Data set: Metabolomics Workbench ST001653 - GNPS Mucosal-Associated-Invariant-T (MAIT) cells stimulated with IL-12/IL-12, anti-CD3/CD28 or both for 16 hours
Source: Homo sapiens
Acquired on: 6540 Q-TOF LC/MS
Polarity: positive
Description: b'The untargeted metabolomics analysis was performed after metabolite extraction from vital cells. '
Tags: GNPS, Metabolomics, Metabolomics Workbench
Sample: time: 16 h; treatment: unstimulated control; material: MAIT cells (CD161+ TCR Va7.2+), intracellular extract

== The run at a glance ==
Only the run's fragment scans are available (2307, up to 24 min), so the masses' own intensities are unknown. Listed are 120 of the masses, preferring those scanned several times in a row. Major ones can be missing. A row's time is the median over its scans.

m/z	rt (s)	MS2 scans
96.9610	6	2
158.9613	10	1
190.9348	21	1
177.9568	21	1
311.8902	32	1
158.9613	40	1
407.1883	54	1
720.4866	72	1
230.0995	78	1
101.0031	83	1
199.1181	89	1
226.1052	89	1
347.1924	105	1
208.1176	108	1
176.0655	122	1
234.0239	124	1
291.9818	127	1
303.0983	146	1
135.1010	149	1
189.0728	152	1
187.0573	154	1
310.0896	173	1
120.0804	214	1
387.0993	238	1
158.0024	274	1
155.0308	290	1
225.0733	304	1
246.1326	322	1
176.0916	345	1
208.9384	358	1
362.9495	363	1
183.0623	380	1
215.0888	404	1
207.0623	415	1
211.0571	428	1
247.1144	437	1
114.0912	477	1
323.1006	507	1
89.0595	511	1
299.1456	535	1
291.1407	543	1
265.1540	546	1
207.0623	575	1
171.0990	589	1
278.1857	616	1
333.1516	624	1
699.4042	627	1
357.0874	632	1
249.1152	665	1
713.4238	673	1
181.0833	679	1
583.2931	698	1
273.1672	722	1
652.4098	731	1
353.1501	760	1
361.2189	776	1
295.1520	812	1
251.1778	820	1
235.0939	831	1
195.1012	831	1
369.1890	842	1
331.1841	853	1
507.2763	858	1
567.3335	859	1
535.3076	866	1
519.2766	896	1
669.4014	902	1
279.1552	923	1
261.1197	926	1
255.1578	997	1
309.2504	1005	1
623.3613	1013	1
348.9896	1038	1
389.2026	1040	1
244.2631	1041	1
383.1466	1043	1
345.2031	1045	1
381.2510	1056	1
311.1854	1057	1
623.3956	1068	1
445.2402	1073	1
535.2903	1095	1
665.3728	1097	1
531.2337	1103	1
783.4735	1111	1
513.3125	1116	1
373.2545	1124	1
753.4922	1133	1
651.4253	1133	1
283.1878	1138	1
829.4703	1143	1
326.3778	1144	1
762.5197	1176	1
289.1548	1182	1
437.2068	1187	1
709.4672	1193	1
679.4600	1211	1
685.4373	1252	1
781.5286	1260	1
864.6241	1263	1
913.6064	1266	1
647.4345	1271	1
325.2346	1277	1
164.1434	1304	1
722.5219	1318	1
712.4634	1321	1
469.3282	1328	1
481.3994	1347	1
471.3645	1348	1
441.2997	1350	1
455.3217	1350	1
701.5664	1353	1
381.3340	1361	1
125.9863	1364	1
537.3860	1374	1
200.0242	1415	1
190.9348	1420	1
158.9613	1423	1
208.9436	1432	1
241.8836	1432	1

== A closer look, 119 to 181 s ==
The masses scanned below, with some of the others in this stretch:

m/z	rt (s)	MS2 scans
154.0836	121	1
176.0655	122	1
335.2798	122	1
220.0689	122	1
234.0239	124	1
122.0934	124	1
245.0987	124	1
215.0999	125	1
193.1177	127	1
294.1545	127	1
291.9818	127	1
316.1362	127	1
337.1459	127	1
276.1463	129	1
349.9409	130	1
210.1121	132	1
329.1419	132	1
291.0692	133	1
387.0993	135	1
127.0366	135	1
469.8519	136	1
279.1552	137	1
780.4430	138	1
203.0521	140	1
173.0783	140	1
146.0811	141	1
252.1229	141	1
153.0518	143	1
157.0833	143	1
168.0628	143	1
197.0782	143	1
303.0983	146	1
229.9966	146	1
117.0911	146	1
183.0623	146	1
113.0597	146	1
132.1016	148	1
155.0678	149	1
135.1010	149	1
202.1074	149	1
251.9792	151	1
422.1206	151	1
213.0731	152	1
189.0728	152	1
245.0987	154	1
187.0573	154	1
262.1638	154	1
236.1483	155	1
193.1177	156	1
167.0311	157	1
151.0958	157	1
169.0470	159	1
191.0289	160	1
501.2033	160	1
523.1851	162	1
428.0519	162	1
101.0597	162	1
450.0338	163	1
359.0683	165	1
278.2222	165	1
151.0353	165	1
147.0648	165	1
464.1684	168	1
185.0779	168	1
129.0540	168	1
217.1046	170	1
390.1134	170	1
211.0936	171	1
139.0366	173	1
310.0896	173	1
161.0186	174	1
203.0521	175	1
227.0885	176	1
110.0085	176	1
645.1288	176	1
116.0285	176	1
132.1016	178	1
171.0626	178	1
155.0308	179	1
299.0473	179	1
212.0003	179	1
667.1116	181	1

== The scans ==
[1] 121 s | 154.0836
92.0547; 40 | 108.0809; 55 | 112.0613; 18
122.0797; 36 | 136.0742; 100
Tentative composition C6H13NNaO2+. A better scan would help confirm this.

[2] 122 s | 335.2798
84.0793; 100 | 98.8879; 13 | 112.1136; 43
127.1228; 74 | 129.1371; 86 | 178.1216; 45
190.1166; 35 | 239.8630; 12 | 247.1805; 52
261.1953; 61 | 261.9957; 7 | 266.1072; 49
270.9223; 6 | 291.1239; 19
Tentative composition C19H35N4O+.

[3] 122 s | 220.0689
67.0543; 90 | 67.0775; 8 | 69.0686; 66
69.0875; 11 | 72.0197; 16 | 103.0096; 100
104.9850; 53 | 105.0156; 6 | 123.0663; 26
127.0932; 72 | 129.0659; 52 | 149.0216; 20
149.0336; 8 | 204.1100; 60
Tentative composition C8H11N3NaO3+. This ion alone may not settle the call. Some main peaks are unassigned, so the spectrum may be mixed.

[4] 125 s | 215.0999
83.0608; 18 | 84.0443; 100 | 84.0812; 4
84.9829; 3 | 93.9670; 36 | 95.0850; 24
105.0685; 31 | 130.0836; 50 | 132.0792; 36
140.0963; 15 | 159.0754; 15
Ion formula C7H16N2NaO4+; adduct and structure open. This ion alone may not settle the call.

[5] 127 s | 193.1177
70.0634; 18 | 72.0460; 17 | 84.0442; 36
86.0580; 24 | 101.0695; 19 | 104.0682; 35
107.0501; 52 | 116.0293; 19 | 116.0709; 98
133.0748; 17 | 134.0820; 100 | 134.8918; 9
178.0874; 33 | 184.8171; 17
Tentative composition C7H17N2O4+.

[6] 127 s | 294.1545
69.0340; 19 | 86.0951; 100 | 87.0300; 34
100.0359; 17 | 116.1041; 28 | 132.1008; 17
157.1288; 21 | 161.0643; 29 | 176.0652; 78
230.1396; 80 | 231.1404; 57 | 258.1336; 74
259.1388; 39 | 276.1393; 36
Ion C12H24NO7+, likely [M+H]+ of C12H23NO7; structure open.

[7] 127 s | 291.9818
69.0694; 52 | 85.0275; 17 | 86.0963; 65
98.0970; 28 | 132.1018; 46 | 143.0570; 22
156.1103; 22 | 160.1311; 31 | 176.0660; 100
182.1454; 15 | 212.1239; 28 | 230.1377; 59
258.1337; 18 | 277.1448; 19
By mass alone: 86.0963 C5H12N+, 85.0275 C4H5O2+, 69.0694 C5H9+. No formula scored well. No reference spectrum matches.

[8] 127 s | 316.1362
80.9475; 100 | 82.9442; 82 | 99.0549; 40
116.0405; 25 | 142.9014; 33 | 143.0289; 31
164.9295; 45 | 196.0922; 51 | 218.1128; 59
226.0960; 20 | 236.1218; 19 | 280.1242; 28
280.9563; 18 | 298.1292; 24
Appears at about the same time as scan 6, and the two masses fit one molecule, C12H23NO7, as [M+H]+ there and [M+Na]+ here. So this ion is probably C12H23NNaO7+.

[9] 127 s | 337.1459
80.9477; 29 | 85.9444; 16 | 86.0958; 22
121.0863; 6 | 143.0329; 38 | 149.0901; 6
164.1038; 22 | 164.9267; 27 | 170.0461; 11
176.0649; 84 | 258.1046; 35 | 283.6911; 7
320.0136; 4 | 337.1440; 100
By mass alone: 121.0863 C5H13O3+, 86.0958 C5H12N+. No formula scored well. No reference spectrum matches.

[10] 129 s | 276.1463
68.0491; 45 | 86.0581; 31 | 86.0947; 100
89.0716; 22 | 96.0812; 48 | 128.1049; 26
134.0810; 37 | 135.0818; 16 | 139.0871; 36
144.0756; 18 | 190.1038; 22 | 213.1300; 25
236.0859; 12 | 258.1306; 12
By mass alone: 144.0756 C5H10N3O2+, 139.0871 C7H11N2O+, 96.0812 C6H10N+, 89.0716 C3H9N2O+, 68.0491 C4H6N+. No formula scored well. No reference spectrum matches.

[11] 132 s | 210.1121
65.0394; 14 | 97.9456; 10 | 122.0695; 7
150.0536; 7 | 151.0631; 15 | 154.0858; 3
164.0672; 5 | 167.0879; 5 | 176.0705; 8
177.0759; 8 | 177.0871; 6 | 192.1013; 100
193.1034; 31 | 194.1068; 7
Ion C11H16NO3+, likely [M+H]+ of C11H15NO3; structure open. Estimated probability 0.95.
Possible structures for C11H15NO3 [M+H]+ (probability): 3-(butylamino)-4-hydroxybenzoic acid, CCCCNc1cc(C(=O)O)ccc1O 14% | none of these 86%
Fragment ions: m/z 192.1013 C11H14NO2+ | m/z 176.0705 C10H10NO2+ | m/z 151.0631 C8H9NO2+• | m/z 65.0394 C5H5+

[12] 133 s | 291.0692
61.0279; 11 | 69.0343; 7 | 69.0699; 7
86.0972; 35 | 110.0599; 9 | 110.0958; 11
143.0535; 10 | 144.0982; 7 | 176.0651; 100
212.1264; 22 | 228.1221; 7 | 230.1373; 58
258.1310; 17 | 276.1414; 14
Ion formula C10H12N4NaO5+; adduct and structure open. A better scan would help confirm this.

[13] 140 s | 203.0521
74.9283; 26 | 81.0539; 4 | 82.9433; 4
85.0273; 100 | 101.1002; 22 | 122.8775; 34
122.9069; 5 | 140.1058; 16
Tentative composition C6H12NaO6+. A better scan would help confirm this. Estimated probability 0.83.
Fragment ions: m/z 85.0273 C4H5O2+

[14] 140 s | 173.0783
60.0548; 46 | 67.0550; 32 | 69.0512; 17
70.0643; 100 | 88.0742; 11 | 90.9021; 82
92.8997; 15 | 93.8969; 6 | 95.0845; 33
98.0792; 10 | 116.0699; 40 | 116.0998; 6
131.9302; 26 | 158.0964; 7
Reads as inorganic or metal-containing ion. A better scan would help confirm this. Estimated probability 0.78.

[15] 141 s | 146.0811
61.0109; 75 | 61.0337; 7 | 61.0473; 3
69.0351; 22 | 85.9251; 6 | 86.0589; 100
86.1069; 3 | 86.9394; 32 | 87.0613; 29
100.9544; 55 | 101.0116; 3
Ion C6H12NO3+, likely [M+H]+ of C6H11NO3; structure open. Some main peaks are unassigned, so the spectrum may be mixed.

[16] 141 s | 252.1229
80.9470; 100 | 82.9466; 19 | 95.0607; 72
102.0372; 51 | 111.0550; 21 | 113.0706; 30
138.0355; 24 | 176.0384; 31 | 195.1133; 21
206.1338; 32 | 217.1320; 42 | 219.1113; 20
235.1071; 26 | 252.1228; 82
By mass alone: 113.0706 C5H9N2O+, 95.0607 C5H7N2+. No formula scored well. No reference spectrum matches.

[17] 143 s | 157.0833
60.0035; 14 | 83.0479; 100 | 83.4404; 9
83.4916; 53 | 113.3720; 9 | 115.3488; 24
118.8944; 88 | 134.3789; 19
Reads as inorganic or metal-containing ion. A better scan would help confirm this. Estimated probability 0.67.

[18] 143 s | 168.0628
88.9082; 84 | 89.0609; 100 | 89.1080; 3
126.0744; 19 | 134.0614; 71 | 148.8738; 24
Appears at about the same time as scan 15, and the two masses fit one molecule, C6H11NO3, as [M+H]+ there and [M+Na]+ here. The ion is then C6H11NNaO3+.

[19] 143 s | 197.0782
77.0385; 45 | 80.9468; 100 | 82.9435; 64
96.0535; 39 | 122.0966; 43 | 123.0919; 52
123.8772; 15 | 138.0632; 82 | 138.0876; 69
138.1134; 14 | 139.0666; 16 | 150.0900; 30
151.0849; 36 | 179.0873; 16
By mass alone: 123.0919 C7H11N2+. No formula scored well. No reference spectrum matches.

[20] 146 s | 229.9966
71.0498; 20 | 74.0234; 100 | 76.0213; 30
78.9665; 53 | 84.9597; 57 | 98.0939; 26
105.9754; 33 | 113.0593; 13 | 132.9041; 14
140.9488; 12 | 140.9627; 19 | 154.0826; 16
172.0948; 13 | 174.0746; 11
By mass alone: 74.0234 C2H4NO2+. No formula scored well. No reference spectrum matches.

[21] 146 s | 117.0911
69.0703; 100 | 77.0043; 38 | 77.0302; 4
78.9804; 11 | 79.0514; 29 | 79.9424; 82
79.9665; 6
Ion C6H13O2+, likely [M+H]+ of C6H12O2; structure open. Some main peaks are unassigned, so the spectrum may be mixed.

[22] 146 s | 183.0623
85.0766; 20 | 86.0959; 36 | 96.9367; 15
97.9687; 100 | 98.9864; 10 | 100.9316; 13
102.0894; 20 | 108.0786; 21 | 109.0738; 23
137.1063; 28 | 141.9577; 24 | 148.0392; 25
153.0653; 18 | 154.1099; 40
No formula scored well. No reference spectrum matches.

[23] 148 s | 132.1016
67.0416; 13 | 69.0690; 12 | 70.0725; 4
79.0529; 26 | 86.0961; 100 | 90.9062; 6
Ion C6H14NO2+, likely [M+H]+ of C6H13NO2; structure open. Estimated probability 0.99. Likely class: Carboxylic acids and derivatives.
Possible structures for C6H13NO2 [M+H]+ (probability): Leucine, CC(C)CC(N)C(=O)O 34% | Isoleucine, CCC(C)C(N)C(=O)O 7% | Norleucine, CCCCC(N)C(=O)O 5% | none of these 54%
Fragment ions: m/z 86.0961 C5H12N+ | m/z 69.0690 C5H9+

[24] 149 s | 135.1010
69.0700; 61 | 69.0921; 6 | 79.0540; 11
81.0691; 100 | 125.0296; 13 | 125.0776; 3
Ion C6H15O3+, likely [M+H]+ of C6H14O3; structure open. Estimated probability 0.94.
Possible structures for C6H14O3 [M+H]+ (probability): Trimethylolpropane, CCC(CO)(CO)CO 27% | 1,2,6-Hexanetriol, OCCCCC(O)CO 13% | none of these 60%
Fragment ions: m/z 81.0691 C6H9+ | m/z 69.0700 C5H9+

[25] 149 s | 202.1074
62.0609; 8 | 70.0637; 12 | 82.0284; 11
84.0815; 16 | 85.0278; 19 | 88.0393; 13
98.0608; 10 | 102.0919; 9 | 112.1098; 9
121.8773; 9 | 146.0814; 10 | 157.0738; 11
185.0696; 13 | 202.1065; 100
Tentative composition C9H16NO4+. Estimated probability 0.79.
Fragment ions: m/z 202.1065 C9H16NO4+ (precursor) | m/z 146.0814 C6H12NO3+ | m/z 102.0919 C5H12NO+ | m/z 98.0608 C5H8NO+ | m/z 88.0393 C3H6NO2+ | m/z 85.0278 C4H5O2+ | m/z 84.0815 C5H10N+ | m/z 82.0284 C4H4NO+ | m/z 62.0609 C2H8NO+

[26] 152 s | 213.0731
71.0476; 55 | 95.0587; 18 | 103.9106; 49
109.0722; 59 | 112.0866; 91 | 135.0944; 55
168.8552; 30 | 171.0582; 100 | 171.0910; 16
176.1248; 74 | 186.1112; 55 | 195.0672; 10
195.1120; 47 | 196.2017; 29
No formula scored well. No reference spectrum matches.

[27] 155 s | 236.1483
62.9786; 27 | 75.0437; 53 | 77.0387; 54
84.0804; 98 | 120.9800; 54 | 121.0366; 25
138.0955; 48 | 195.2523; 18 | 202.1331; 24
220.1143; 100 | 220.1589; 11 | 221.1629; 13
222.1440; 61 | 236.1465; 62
By mass alone: 84.0804 C5H10N+, 77.0387 C6H5+, 75.0437 C3H7O2+. No formula scored well. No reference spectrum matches.

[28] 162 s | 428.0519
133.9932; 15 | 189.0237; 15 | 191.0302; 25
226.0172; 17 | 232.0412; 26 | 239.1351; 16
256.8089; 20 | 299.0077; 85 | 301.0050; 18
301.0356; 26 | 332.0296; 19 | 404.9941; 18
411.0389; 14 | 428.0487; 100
Losses from the precursor: C5H7NO3 to 299.0077. Formula candidates: C12H19N3O10PS+ 0.16. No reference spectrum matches.

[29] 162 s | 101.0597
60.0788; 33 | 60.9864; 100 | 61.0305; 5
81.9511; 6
Ion C5H9O2+, likely [M+H]+ of C5H8O2; structure open. Some main peaks are unassigned, so the spectrum may be mixed.

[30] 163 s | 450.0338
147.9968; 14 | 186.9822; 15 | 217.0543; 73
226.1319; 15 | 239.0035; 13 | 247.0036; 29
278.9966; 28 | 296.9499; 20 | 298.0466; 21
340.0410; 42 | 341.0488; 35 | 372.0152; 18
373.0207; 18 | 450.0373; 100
Formula candidates: C12H18N3NaO10PS+ 0.15. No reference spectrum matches.

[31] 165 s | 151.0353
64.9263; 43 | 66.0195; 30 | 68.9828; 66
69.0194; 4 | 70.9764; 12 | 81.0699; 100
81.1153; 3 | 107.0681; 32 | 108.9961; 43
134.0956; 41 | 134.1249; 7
No formula scored well. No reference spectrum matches.

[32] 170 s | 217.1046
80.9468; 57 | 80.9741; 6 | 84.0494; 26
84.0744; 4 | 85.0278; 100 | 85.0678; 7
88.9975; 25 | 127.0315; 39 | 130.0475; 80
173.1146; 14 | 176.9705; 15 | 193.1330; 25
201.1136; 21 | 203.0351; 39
Losses from the precursor: CO2 to 173.1146. By mass alone: 85.0278 C4H5O2+. No formula scored well. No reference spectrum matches.

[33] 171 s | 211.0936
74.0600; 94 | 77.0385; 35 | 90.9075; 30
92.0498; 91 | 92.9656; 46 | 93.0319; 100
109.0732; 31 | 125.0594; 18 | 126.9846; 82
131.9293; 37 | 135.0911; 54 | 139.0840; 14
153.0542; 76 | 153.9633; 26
By mass alone: 135.0911 C8H11N2+, 74.0600 C3H8NO+. No formula scored well. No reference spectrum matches.

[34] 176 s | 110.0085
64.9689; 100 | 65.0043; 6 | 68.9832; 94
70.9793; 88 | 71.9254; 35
Reads as inorganic or metal-containing ion. Estimated probability 0.65.

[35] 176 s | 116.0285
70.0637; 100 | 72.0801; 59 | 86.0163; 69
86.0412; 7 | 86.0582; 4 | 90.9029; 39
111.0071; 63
No formula scored well. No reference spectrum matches.

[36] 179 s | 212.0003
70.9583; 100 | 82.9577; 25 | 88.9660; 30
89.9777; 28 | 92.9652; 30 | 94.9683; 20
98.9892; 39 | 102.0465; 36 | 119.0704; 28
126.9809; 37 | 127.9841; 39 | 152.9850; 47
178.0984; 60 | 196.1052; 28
Losses from the precursor: C5H7NO3 to 82.9577. No formula scored well. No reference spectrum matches.

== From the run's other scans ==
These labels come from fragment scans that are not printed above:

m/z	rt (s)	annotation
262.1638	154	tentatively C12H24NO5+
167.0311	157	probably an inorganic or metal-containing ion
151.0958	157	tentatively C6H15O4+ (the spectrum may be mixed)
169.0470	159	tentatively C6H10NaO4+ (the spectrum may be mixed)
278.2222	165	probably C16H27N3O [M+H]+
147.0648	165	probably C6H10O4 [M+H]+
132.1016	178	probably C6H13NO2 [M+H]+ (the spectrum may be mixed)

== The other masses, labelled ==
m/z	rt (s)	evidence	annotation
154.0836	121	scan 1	tentatively C6H13NNaO2+
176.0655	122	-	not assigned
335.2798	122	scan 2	tentatively C19H35N4O+
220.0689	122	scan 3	tentatively C8H11N3NaO3+ (the spectrum may be mixed)
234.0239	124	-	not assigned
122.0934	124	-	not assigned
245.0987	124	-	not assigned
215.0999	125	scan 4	probably C7H16N2NaO4+
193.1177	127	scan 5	tentatively C7H17N2O4+
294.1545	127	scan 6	probably C12H23NO7 [M+H]+
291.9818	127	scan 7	not assigned
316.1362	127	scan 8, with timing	probably [M+Na]+ of the molecule that gives 294.1545 (C12H23NO7)
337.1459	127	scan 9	not assigned
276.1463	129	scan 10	not assigned
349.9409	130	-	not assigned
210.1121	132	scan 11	probably C11H15NO3 [M+H]+
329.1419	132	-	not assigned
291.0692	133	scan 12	probably C10H12N4NaO5+
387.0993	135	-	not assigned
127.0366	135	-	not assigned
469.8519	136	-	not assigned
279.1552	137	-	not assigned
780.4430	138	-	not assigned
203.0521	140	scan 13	tentatively C6H12NaO6+
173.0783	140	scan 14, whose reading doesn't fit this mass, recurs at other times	not assigned (perhaps background, or a peak's tail)
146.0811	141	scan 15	probably C6H11NO3 [M+H]+ (the spectrum may be mixed)
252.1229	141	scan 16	not assigned
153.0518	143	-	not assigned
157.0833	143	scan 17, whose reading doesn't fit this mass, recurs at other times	not assigned (perhaps background, or a peak's tail)
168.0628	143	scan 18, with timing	probably [M+Na]+ of the molecule that gives 146.0811 (C6H11NO3)
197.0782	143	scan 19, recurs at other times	not assigned (perhaps background, or a peak's tail)
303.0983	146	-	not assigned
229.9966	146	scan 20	not assigned
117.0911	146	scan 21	probably C6H12O2 [M+H]+ (the spectrum may be mixed)
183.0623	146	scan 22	not assigned
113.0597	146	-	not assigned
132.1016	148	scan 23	probably C6H13NO2 [M+H]+
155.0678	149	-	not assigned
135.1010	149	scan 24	probably C6H14O3 [M+H]+
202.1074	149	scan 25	tentatively C9H16NO4+
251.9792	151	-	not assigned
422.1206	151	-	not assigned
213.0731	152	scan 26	not assigned
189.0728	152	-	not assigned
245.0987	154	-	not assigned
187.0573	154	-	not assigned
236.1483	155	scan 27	not assigned
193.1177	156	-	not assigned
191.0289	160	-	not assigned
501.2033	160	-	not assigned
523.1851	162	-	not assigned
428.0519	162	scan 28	not assigned
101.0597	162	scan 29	probably C5H8O2 [M+H]+ (the spectrum may be mixed)
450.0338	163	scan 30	not assigned
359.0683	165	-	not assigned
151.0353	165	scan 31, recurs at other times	not assigned (perhaps background, or a peak's tail)
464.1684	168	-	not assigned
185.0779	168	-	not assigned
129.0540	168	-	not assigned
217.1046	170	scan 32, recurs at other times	not assigned (perhaps background, or a peak's tail)
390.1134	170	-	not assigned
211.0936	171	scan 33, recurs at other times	not assigned (perhaps background, or a peak's tail)
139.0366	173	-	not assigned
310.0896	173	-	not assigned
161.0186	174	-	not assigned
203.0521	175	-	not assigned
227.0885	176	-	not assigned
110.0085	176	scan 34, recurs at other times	probably an inorganic or metal-containing ion (perhaps background, or a peak's tail)
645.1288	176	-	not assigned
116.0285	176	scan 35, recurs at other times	not assigned (perhaps background, or a peak's tail)
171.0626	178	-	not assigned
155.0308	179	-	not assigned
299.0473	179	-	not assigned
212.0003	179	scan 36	not assigned
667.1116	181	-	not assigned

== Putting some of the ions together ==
- At 127 s, 2 masses probably come from one molecule, C12H23NO7: 294.1545 [M+H]+ and 316.1362 [M+Na]+.
- At 141 s, 2 masses probably come from one molecule, C6H11NO3: 146.0811 [M+H]+ and 168.0628 [M+Na]+.